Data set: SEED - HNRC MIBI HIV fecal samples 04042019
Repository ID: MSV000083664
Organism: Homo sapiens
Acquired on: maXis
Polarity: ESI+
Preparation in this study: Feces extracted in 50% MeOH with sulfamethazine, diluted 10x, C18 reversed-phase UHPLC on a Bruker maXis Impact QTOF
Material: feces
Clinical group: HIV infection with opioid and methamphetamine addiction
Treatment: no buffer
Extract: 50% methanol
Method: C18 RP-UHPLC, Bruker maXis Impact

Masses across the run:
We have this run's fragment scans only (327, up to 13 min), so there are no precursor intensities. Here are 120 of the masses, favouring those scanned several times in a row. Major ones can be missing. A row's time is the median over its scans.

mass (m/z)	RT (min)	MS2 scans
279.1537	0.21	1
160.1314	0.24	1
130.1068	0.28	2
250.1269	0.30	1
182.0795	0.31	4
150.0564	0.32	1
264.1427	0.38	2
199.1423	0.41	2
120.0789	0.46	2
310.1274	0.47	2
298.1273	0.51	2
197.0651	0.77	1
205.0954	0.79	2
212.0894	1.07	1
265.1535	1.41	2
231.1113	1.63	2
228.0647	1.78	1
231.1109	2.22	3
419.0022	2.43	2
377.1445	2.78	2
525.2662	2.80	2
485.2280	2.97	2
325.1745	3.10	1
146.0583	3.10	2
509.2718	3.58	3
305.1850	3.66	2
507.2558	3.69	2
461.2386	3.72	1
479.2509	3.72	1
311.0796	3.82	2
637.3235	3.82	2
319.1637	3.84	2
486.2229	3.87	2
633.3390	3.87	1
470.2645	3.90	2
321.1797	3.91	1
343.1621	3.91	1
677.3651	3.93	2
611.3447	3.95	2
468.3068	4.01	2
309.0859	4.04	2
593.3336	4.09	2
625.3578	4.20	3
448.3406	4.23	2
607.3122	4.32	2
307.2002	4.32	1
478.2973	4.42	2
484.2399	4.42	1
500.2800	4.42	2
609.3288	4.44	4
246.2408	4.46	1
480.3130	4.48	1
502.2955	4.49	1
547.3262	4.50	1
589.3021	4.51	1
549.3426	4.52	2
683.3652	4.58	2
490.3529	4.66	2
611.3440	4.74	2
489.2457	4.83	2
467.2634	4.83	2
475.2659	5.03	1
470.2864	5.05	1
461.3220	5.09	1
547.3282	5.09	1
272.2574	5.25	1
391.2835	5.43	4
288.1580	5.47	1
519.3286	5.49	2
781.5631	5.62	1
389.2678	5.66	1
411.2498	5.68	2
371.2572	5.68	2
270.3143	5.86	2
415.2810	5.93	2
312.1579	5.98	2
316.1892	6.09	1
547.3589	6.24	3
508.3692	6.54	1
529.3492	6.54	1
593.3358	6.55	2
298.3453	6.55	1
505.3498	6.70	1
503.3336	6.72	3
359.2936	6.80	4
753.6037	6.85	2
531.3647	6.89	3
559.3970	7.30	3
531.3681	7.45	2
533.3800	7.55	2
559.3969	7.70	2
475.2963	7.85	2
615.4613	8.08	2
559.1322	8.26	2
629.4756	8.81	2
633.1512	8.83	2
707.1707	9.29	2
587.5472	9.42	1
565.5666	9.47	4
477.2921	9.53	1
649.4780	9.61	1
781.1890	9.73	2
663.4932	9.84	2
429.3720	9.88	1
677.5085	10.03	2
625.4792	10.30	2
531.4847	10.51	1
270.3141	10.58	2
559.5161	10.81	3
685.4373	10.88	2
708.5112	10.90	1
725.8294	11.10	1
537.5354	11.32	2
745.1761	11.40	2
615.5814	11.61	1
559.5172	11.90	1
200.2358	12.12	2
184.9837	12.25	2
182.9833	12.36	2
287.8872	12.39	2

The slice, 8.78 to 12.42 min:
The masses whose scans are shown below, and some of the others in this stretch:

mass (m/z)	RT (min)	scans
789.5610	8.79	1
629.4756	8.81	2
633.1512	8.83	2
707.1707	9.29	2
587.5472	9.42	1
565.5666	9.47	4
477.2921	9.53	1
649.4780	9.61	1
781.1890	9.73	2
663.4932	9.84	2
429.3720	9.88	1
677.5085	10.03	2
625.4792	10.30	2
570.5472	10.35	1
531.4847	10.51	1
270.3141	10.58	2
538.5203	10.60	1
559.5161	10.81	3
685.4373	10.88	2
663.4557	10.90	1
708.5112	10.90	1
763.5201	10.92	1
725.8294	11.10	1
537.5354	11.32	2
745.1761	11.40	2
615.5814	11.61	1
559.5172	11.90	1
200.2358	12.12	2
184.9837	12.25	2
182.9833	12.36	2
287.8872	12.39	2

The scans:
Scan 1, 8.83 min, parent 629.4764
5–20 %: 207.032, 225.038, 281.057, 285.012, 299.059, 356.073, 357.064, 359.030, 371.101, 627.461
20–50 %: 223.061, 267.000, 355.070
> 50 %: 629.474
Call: Likely siloxane background ion. Estimated probability 0.95.

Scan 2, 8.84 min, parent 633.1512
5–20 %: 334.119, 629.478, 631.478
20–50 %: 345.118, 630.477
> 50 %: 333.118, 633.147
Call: Likely siloxane background ion. This scan alone may not settle the call. Estimated probability 0.91.

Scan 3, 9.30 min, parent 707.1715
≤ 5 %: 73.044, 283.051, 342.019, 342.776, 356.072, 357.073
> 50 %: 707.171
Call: Likely siloxane background ion. This scan alone may not settle the call. Estimated probability 0.91.

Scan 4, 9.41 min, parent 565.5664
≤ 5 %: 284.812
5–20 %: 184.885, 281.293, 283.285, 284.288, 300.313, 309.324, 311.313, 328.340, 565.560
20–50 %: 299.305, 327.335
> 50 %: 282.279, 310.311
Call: Fragment formulas: 327.335 C20H43N2O+, 310.311 C20H40NO+, 299.305 C18H39N2O+, 282.279 C18H36NO+. [M+H]+ of C36H72N2O2; probably N-[2-(hexadecanoylamino)ethyl]octadecanamide, CCCCCCCCCCCCCCCCCC(=O)NCCNC(=O)CCCCCCCCCCCCCCC or a near isomer. Estimated probability 0.73. Class: Fatty Acyls.

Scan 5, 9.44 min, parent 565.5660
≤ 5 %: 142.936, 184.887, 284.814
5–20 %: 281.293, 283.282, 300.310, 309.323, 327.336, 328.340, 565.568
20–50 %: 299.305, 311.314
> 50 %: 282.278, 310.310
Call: Fragment formulas: 327.336 C20H43N2O+, 310.310 C20H40NO+, 309.323 C20H41N2+, 299.305 C18H39N2O+, 282.278 C18H36NO+, 281.293 C18H37N2+. [M+H]+ of C36H72N2O2; probably N-[2-(hexadecanoylamino)ethyl]octadecanamide, CCCCCCCCCCCCCCCCCC(=O)NCCNC(=O)CCCCCCCCCCCCCCC or a near isomer. Estimated probability 0.73. Class: Fatty Acyls.

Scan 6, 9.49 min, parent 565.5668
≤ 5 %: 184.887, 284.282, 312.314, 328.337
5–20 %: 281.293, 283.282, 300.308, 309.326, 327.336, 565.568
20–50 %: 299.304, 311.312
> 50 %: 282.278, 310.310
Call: Peaks explained: 310.310 C20H40NO+, 299.304 C18H39N2O+, 282.278 C18H36NO+. [M+H]+ of C36H72N2O2; probably N-[2-(hexadecanoylamino)ethyl]octadecanamide, CCCCCCCCCCCCCCCCCC(=O)NCCNC(=O)CCCCCCCCCCCCCCC or a near isomer. Estimated probability 0.73. Class: Fatty Acyls.

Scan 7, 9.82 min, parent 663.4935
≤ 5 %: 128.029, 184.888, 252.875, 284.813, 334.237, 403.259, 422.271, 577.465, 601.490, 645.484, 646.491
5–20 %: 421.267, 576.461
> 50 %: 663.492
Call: Fragment formulas: 601.490 C35H66N2NaO4+, 576.461 C35H62NO5+, 421.267 C21H38N2NaO5+, 403.259 C19H40NaO7+. [M+Na]+ of C36H68N2O7; a weak lead is Topostin D (D640), CCCCCCCCCCCCCC(CC(=O)NCC(=O)NC(CO)C(=O)O)OC(=O)CCCCCCCCCCCC(C)C or something close to it. Estimated probability 0.52. Class: Carboxylic acids and derivatives.

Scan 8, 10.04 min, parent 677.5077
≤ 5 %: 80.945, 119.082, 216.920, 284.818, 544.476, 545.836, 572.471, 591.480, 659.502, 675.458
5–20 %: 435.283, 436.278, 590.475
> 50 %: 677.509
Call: [M+Na]+ of C37H70N2O7; a weak lead is CC(C)CCCCCCCCCCCC(=O)OC(CCCCCCCCCCCC(C)C)CC(=O)NCC(=O)NC(CO)C(=O)O or something close to it. This scan alone may not settle the call. Estimated probability 0.58.

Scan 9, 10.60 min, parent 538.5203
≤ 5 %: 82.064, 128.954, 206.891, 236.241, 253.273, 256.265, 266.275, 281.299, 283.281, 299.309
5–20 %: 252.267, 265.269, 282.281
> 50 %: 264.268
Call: Characteristic ions: 264.268 d18:1 sphingoid base. [M+H]+ of Cer 18:1;O2/16:0, C34H67NO3; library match, given at the level the spectrum supports. Double-bond positions are not determined. Class: ceramide.

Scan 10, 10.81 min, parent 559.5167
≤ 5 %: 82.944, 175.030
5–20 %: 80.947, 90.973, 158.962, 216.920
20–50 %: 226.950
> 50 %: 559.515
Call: Likely inorganic or metal-containing ion. Estimated probability 0.80.

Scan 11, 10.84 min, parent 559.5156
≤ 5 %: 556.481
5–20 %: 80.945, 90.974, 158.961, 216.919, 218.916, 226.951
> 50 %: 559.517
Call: Likely inorganic or metal-containing ion. Estimated probability 0.80.

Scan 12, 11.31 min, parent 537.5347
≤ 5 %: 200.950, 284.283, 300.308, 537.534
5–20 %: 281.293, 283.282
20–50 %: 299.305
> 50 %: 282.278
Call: Fragment formulas: 299.305 C18H39N2O+, 282.278 C18H36NO+, 281.293 C18H37N2+. [M+H]+ of C34H68N2O2; a weak lead is N-[2-(hexadecanoylamino)ethyl]hexadecanamide, CCCCCCCCCCCCCCCC(=O)NCCNC(=O)CCCCCCCCCCCCCCC or something close to it. Estimated probability 0.68. Class: Fatty Acyls.

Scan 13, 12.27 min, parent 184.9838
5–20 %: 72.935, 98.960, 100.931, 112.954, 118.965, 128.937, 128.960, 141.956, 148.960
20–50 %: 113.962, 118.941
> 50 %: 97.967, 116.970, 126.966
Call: Likely inorganic or metal-containing ion. Estimated probability 0.80.

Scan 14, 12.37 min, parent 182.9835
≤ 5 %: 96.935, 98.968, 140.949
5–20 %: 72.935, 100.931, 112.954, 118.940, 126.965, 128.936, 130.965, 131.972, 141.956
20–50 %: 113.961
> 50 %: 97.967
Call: Likely inorganic or metal-containing ion. Estimated probability 0.80.

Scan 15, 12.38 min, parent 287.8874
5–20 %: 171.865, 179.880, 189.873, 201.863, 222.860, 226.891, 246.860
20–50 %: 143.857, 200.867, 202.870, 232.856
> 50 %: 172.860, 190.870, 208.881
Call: Likely inorganic or metal-containing ion. Estimated probability 0.80.

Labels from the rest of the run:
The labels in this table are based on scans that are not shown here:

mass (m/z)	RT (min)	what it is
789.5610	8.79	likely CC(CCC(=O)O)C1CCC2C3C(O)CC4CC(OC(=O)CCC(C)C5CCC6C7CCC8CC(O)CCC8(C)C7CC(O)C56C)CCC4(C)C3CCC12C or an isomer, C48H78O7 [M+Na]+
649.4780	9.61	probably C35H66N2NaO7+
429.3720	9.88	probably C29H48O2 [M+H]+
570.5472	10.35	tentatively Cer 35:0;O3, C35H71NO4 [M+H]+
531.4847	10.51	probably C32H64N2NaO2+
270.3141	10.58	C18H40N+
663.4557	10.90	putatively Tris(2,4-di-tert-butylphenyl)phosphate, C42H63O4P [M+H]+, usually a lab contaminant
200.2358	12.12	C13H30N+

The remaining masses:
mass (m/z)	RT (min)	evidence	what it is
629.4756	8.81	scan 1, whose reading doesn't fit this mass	unknown
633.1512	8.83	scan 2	probably a siloxane background ion
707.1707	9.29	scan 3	probably a siloxane background ion
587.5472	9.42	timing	probably [M+Na]+ of the molecule that gives 565.5666 (likely N-[2-(hexadecanoylamino)ethyl]octadecanamide or an isomer), usually a lab contaminant
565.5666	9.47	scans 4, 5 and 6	likely N-[2-(hexadecanoylamino)ethyl]octadecanamide or an isomer, C36H72N2O2 [M+H]+, usually a lab contaminant
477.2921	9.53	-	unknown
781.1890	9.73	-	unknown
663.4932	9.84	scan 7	tentatively Topostin D (D640) or an isomer, C36H68N2O7 [M+Na]+
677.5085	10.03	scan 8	tentatively CC(C)CCCCCCCCCCCC(=O)OC(CCCCCCCCCCCC(C)C)CC(=O)NCC(=O)NC(CO)C(=O)O or an isomer, C37H70N2O7 [M+Na]+
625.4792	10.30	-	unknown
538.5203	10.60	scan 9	putatively Cer 18:1;O2/16:0, C34H67NO3 [M+H]+
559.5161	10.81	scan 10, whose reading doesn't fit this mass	unknown
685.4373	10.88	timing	probably [M+Na]+ of the molecule that gives 663.4557 (putatively Tris(2,4-di-tert-butylphenyl)phosphate), usually a lab contaminant
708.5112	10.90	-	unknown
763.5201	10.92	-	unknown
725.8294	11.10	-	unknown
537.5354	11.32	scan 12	tentatively N-[2-(hexadecanoylamino)ethyl]hexadecanamide or an isomer, C34H68N2O2 [M+H]+, usually a lab contaminant
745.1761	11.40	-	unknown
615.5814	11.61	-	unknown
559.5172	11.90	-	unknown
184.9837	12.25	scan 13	probably an inorganic or metal-containing ion
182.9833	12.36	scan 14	probably an inorganic or metal-containing ion
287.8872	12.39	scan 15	probably an inorganic or metal-containing ion

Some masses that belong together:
- At 9.47 min, 2 masses probably come from one molecule, likely N-[2-(hexadecanoylamino)ethyl]octadecanamide or an isomer (C36H72N2O2), usually a lab contaminant: 565.5666 [M+H]+ and 587.5472 [M+Na]+.
- At 10.90 min, 2 masses probably come from one molecule, putatively Tris(2,4-di-tert-butylphenyl)phosphate (C42H63O4P), usually a lab contaminant: 663.4557 [M+H]+ and 685.4373 [M+Na]+.